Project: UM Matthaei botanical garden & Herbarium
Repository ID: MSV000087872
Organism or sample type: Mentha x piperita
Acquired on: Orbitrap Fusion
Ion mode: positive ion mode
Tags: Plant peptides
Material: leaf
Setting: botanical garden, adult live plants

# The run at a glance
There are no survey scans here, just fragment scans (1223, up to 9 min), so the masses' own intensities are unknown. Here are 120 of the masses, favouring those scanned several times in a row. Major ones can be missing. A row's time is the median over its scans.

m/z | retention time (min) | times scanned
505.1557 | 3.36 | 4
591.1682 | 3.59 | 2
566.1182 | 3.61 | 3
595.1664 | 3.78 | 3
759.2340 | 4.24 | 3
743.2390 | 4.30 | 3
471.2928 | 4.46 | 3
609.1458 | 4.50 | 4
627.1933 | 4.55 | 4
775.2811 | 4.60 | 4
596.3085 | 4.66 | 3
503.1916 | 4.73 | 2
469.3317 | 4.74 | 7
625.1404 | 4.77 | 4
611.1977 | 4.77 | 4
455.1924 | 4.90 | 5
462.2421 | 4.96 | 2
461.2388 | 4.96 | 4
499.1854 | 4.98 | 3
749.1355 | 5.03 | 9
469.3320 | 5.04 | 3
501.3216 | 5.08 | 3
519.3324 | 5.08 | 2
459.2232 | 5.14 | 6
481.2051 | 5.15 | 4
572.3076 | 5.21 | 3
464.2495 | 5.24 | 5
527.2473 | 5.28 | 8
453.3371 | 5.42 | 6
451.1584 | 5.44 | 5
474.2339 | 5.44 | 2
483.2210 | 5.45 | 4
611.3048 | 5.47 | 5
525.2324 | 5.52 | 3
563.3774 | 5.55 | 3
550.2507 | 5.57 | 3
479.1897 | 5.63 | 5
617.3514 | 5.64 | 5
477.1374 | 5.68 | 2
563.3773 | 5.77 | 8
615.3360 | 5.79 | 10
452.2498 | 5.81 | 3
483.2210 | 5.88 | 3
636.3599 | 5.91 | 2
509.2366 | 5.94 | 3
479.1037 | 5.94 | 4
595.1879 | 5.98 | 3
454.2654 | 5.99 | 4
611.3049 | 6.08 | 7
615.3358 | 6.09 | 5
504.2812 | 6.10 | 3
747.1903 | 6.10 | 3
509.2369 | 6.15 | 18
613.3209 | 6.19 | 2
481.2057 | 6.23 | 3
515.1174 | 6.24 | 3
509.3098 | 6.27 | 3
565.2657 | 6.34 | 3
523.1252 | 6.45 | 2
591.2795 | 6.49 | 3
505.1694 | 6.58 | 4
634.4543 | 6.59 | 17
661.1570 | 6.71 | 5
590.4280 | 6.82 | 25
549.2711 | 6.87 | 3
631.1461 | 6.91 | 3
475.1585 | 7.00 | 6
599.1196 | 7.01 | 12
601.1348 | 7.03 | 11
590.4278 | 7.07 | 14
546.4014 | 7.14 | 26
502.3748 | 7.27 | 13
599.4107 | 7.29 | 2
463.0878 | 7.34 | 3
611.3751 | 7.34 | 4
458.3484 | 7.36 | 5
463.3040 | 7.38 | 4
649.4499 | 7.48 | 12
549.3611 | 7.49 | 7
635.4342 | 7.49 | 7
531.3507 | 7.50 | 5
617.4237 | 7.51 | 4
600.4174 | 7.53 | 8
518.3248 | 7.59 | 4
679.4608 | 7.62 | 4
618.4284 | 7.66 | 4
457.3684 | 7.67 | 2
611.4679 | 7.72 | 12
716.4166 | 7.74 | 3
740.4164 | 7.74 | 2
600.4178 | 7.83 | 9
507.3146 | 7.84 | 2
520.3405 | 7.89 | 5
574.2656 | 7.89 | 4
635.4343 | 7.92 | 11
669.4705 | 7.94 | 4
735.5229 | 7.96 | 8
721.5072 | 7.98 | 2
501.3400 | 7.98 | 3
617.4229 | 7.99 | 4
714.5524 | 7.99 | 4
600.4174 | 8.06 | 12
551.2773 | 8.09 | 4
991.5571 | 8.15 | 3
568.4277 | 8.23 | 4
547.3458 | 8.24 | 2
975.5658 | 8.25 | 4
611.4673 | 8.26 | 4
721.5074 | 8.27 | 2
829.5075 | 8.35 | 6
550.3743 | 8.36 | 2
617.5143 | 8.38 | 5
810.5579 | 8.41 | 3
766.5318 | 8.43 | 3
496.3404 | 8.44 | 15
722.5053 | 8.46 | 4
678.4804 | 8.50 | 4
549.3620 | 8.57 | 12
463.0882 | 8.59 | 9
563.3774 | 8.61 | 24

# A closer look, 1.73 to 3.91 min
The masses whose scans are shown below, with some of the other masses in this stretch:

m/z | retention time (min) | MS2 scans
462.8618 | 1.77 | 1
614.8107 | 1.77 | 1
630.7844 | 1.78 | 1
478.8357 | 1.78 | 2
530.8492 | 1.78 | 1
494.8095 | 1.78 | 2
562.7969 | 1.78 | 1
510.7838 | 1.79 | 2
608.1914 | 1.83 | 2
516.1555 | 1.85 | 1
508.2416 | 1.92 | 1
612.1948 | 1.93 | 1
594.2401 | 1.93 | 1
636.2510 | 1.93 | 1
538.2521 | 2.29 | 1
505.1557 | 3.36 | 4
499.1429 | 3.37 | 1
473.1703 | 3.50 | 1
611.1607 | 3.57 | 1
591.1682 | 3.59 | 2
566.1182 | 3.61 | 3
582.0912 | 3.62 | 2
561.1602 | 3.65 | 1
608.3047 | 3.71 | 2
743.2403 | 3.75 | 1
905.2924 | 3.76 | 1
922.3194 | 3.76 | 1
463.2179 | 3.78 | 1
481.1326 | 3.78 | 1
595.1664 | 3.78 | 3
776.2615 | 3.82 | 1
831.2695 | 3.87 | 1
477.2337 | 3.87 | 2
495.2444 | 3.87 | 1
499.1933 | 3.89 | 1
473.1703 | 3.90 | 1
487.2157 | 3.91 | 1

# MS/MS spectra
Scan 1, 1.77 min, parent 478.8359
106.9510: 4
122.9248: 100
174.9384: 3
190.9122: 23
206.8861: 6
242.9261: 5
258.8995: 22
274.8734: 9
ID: Likely inorganic or metal-containing ion.

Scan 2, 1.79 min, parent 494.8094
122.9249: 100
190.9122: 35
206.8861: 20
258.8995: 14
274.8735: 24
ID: Likely inorganic or metal-containing ion.

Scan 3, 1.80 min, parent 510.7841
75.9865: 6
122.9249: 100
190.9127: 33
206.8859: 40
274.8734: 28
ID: Likely inorganic or metal-containing ion.

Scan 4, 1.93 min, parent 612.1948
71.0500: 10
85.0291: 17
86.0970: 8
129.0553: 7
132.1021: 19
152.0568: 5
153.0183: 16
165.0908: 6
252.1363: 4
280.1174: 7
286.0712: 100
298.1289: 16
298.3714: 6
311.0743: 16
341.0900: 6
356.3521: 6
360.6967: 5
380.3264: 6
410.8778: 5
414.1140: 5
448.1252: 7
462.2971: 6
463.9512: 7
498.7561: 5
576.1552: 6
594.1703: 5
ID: Fragments with one fitting formula: 132.1021 C6H14NO2+, 129.0553 C6H9O3+, 86.0970 C5H12N+, 85.0291 C4H5O2+, 71.0500 C4H7O+. Formula candidates: C27H34NO15+ 0.14; C31H31N3NaO9+ 0.09.

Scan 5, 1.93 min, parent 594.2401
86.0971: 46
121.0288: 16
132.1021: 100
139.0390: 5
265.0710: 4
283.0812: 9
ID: Precursor ion composition C25H40NO15+; no structure assigned.
Assigned peaks:
- 121.0288: C7H5O2+
- 139.0390: C7H7O3+
- 265.0710: C13H13O6+
- 283.0812: C13H15O7+

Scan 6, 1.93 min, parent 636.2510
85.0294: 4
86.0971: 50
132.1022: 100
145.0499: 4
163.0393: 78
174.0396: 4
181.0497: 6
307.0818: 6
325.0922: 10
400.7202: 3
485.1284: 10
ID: Formula candidates: C27H42NO16+ 0.71. If C27H42NO16+: fragments: 325.0922 C15H17O8+, 307.0818 C15H15O7+, 181.0497 C9H9O4+, 163.0393 C9H7O3+, 145.0499 C6H9O4+, 85.0294 C4H5O2+.

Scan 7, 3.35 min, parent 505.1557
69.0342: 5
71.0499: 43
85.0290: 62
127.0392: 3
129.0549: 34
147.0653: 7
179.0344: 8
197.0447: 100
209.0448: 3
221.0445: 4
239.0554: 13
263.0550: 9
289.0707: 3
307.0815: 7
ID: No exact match. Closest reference: Naringenin-7-O-rutinoside, CC1OC(OCC2OC(Oc3cc(O)c4c(c3)OC(c3ccc(O)cc3)CC4=O)C(O)C(O)C2O)C(O)C(O)C1O ([M+H]+ 581.1865), shifted by -76.0313 (-C6H4). 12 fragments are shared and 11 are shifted. Ion C21H29O14+, neutral C21H28O14. Treat the relationship as a lead only.
Assigned peaks:
- 69.0342: C4H5O+
- 71.0499: C4H7O+
- 85.0290: C4H5O2+
- 127.0392: C6H7O3+
- 129.0549: C6H9O3+
- 147.0653: C6H11O4+
- 179.0344: C9H7O4+
- 197.0447: C9H9O5+
- 209.0448: C10H9O5+
- 221.0445: C11H9O5+
- 239.0554: C11H11O6+
- 263.0550: C13H11O6+
- 307.0815: C15H15O7+

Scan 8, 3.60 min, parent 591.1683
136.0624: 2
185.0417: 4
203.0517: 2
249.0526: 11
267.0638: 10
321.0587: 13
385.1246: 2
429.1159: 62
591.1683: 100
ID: [M+Na]+ of C26H32O14; a weak lead is O=C(OCc1ccccc1)c1c(OC2OC(CO)C(O)C(O)C2O)cccc1OC1OC(CO)C(O)C(O)C1O or something close to it. Likely class: Organooxygen compounds.
Possible structures for C26H32O14 [M+Na]+ (probability):
- O=C(OCc1ccccc1)c1c(OC2OC(CO)C(O)C(O)C2O)cccc1OC1OC(CO)C(O)C(O)C1O (0.23)
- O=C(OCc1ccccc1)c1cccc(OC2OC(CO)C(O)C(O)C2O)c1OC1OC(CO)C(O)C(O)C1O (0.11)
- not listed (0.66)
Assigned peaks:
- 185.0417: C6H10NaO5+
- 249.0526: C14H10NaO3+
- 267.0638: C14H12NaO4+
- 321.0587: C13H14NaO8+
- 429.1159: C20H22NaO9+
- 591.1683: C26H32NaO14+ precursor

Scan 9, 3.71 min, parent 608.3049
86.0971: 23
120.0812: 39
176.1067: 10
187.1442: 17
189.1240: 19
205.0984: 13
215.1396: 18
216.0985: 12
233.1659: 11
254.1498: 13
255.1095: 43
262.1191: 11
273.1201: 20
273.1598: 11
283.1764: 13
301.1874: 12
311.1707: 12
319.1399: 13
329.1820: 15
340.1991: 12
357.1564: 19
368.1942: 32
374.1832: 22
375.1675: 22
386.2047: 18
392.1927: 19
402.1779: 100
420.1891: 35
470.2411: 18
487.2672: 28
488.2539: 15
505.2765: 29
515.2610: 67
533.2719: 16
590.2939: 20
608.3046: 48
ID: Neutral losses: H2O to 590.2939, C2H5NO2 to 533.2719. Fragments with one fitting formula: 120.0812 C8H10N+, 86.0971 C5H12N+.

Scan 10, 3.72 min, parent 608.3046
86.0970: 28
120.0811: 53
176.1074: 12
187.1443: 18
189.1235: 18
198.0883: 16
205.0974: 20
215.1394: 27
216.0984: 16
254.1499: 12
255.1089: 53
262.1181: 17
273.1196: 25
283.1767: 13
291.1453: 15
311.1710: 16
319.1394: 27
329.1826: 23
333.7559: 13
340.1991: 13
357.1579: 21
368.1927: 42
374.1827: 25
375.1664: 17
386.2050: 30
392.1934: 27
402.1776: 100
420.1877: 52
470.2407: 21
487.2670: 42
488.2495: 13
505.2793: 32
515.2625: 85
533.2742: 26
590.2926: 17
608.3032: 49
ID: Neutral losses: C2H5NO2 to 533.2742. Fragments with one fitting formula: 120.0811 C8H10N+, 86.0970 C5H12N+.

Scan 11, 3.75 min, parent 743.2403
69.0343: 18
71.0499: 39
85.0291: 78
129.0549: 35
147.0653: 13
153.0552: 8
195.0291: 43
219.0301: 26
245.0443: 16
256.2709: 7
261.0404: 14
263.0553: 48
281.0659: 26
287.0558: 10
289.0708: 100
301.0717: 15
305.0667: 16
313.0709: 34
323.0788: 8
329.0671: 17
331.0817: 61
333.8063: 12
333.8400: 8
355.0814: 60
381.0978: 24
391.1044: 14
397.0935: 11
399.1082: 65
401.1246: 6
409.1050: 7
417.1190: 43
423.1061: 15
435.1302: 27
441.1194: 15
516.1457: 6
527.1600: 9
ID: C33H43O19+; most likely C33H42O19 as [M+H]+. No structure assigned. Likely class: Flavonoids.
Assigned peaks:
- 69.0343: C4H5O+
- 71.0499: C4H7O+
- 85.0291: C4H5O2+
- 129.0549: C6H9O3+
- 147.0653: C6H11O4+
- 153.0552: C8H9O3+
- 195.0291: C9H7O5+
- 219.0301: C11H7O5+
- 245.0443: C13H9O5+
- 261.0404: C13H9O6+
- 263.0553: C13H11O6+
- 281.0659: C13H13O7+
- 287.0558: C15H11O6+
- 289.0708: C15H13O6+
- 301.0717: C16H13O6+
- 305.0667: C15H13O7+
- 313.0709: C17H13O6+
- 329.0671: C17H13O7+
- 331.0817: C17H15O7+
- 355.0814: C19H15O7+
- 381.0978: C21H17O7+
- 391.1044: C19H19O9+
- 397.0935: C21H17O8+
- 399.1082: C21H19O8+
- 401.1246: C21H21O8+
- 417.1190: C21H21O9+
- 435.1302: C21H23O10+
- 441.1194: C23H21O9+
- 527.1600: C20H31O16+

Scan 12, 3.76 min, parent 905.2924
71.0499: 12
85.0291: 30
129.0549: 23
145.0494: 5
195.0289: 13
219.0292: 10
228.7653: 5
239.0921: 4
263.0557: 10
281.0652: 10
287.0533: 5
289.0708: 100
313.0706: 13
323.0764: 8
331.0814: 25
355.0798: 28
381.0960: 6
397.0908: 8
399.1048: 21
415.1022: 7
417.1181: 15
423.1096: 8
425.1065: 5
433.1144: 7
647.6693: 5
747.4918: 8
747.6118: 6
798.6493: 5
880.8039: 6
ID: C39H53O24+; most likely C39H52O24 as [M+H]+. No structure assigned. Likely class: Flavonoids.
Possible structures for C39H52O24 [M+H]+ (probability):
- CC1OC(OCC2OC(Oc3cc(O)c4c(c3)OC(c3ccc(OC5OC(COC6OC(C)C(O)C(O)C6O)C(O)C(O)C5O)c(O)c3)CC4=O)C(O)C(O)C2O)C(O)C(O)C1O (0.14)
- CC1OC(OCC2OC(OC3C(OC4C(=O)c5c(O)cc(OC6OC(C)C(O)C(O)C6O)cc5OC4c4ccc(O)cc4)OC(CO)C(O)C3O)C(O)C(O)C2O)C(O)C(O)C1O (0.13)
- CC1OC(OC2C(Oc3cc(O)c4c(c3)OC(c3ccc(O)cc3)CC4=O)OC(COC3OC(CO)C(OC4OC(CO)C(O)C(O)C4O)C(O)C3O)C(O)C2O)C(O)C(O)C1O (0.07)
- not listed (0.66)
Assigned peaks:
- 71.0499: C4H7O+
- 85.0291: C4H5O2+
- 129.0549: C6H9O3+
- 145.0494: C6H9O4+
- 195.0289: C9H7O5+
- 219.0292: C11H7O5+
- 239.0921: C12H15O5+
- 263.0557: C13H11O6+
- 281.0652: C13H13O7+
- 289.0708: C15H13O6+
- 313.0706: C17H13O6+
- 323.0764: C15H15O8+
- 331.0814: C17H15O7+
- 381.0960: C21H17O7+
- 397.0908: C21H17O8+
- 415.1022: C21H19O9+
- 417.1181: C21H21O9+
- 423.1096: C23H19O8+
- 425.1065: C19H21O11+
- 433.1144: C21H21O10+

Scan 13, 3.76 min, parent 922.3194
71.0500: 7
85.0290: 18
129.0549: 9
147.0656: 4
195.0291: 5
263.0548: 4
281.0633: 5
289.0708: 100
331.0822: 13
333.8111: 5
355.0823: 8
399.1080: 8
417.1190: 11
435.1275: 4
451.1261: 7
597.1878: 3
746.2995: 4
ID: Elutes with scan 12, and together they fit one molecule, C39H52O24, as [M+H]+ there and [M+NH4]+ here. The ion is then C39H56NO24+.
Possible structures for C39H52O24 [M+NH4]+ (probability):
- CC1OC(OCC2OC(Oc3cc(O)c4c(c3)OC(c3ccc(OC5OC(COC6OC(C)C(O)C(O)C6O)C(O)C(O)C5O)c(O)c3)CC4=O)C(O)C(O)C2O)C(O)C(O)C1O (0.16)
- not listed (0.84)
Assigned peaks:
- 71.0500: C4H7O+
- 85.0290: C4H5O2+
- 129.0549: C6H9O3+
- 147.0656: C6H11O4+
- 195.0291: C9H7O5+
- 289.0708: C15H13O6+
- 331.0822: C17H15O7+
- 355.0823: C19H15O7+
- 399.1080: C21H19O8+
- 417.1190: C21H21O9+
- 435.1275: C21H23O10+
- 451.1261: C21H23O11+

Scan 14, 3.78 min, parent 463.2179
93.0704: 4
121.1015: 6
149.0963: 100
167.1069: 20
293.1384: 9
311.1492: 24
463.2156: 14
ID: Tentative composition C21H35O11+. Likely class: Saccharolipids.
Assigned peaks:
- 121.1015: C9H13+
- 149.0963: C10H13O+
- 167.1069: C10H15O2+
- 311.1492: C16H23O6+
- 463.2156: C21H35O11+ precursor

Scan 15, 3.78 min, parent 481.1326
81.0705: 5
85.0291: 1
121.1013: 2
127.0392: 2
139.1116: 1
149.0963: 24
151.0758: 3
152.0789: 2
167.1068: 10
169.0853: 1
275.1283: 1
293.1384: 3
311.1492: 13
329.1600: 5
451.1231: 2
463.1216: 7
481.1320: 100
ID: C22H25O12+; most likely C22H24O12 as [M+H]+. No structure assigned. This scan alone may not settle the call.
Assigned peaks:
- 81.0705: C6H9+
- 85.0291: C4H5O2+
- 121.1013: C9H13+
- 127.0392: C6H7O3+
- 139.1116: C9H15O+
- 149.0963: C10H13O+
- 151.0758: C9H11O2+
- 167.1068: C10H15O2+
- 169.0853: C9H13O3+
- 293.1384: C16H21O5+
- 451.1231: C21H23O11+ (loss of CH2O)
- 481.1320: C22H25O12+ precursor

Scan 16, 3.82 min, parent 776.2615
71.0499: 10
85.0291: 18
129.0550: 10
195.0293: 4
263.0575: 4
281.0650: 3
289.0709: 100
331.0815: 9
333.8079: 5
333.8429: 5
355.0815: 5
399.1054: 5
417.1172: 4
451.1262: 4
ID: C33H46NO20+; most likely C33H42O20 as [M+NH4]+. No structure assigned. Likely class: Flavonoids.
Possible structures for C33H42O20 [M+NH4]+ (probability):
- CC1OC(OCC2OC(Oc3cc(O)c4c(c3)OC(c3ccc(OC5OC(CO)C(O)C(O)C5O)c(O)c3)CC4=O)C(O)C(O)C2O)C(O)C(O)C1O (0.16)
- not listed (0.84)
Assigned peaks:
- 71.0499: C4H7O+
- 85.0291: C4H5O2+
- 129.0550: C6H9O3+
- 195.0293: C9H7O5+
- 289.0709: C15H13O6+
- 331.0815: C17H15O7+
- 355.0815: C19H15O7+
- 451.1262: C21H23O11+

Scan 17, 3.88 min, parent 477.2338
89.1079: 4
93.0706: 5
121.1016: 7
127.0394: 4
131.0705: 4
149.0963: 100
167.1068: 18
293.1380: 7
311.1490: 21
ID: Tentative composition C22H37O11+. This scan alone may not settle the call.
Assigned peaks:
- 93.0706: C7H9+
- 121.1016: C9H13+
- 149.0963: C10H13O+
- 167.1068: C10H15O2+
- 311.1490: C16H23O6+

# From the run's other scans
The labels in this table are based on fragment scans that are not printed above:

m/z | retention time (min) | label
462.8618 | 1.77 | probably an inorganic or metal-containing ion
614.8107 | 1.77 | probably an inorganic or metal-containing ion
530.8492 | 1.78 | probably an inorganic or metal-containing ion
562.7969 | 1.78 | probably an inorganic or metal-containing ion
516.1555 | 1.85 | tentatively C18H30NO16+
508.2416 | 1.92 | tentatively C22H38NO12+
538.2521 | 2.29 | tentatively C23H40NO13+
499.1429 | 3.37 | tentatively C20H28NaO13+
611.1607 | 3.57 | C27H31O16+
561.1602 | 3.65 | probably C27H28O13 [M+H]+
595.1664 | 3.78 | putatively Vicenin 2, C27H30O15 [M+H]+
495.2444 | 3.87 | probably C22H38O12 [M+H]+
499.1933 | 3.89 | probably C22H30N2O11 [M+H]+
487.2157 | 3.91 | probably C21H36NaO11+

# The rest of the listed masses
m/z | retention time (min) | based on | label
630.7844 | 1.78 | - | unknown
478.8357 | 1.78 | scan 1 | probably an inorganic or metal-containing ion
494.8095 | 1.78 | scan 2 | probably an inorganic or metal-containing ion
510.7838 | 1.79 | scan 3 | probably an inorganic or metal-containing ion
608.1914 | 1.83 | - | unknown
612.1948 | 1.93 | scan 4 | unknown
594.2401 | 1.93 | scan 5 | C25H40NO15+
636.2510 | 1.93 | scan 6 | unknown
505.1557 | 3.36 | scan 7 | probably C21H28O14 [M+H]+
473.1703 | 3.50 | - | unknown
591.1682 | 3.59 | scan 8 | tentatively O=C(OCc1ccccc1)c1c(OC2OC(CO)C(O)C(O)C2O)cccc1OC1OC(CO)C(O)C(O)C1O or an isomer, C26H32O14 [M+Na]+
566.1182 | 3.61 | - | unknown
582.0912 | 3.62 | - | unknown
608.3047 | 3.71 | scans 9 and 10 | unknown
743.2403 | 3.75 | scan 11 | probably C33H42O19 [M+H]+
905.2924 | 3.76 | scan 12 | probably C39H52O24 [M+H]+
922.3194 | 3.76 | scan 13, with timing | probably [M+NH4]+ of the molecule that gives 905.2924 (C39H52O24)
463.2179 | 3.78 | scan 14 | tentatively C21H35O11+
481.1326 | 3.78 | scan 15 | probably C22H24O12 [M+H]+
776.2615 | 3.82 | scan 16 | probably C33H42O20 [M+NH4]+
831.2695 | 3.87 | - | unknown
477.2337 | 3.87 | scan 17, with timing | probably [M+H-H2O]+ of the molecule that gives 495.2444 (C22H38O12)
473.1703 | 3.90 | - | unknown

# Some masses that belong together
- At 3.76 min, 2 masses probably come from one molecule, C39H52O24: 905.2924 [M+H]+ and 922.3194 [M+NH4]+.
- At 3.87 min, 2 masses probably come from one molecule, C22H38O12: 495.2444 [M+H]+ and 477.2337 [M+H-H2O]+.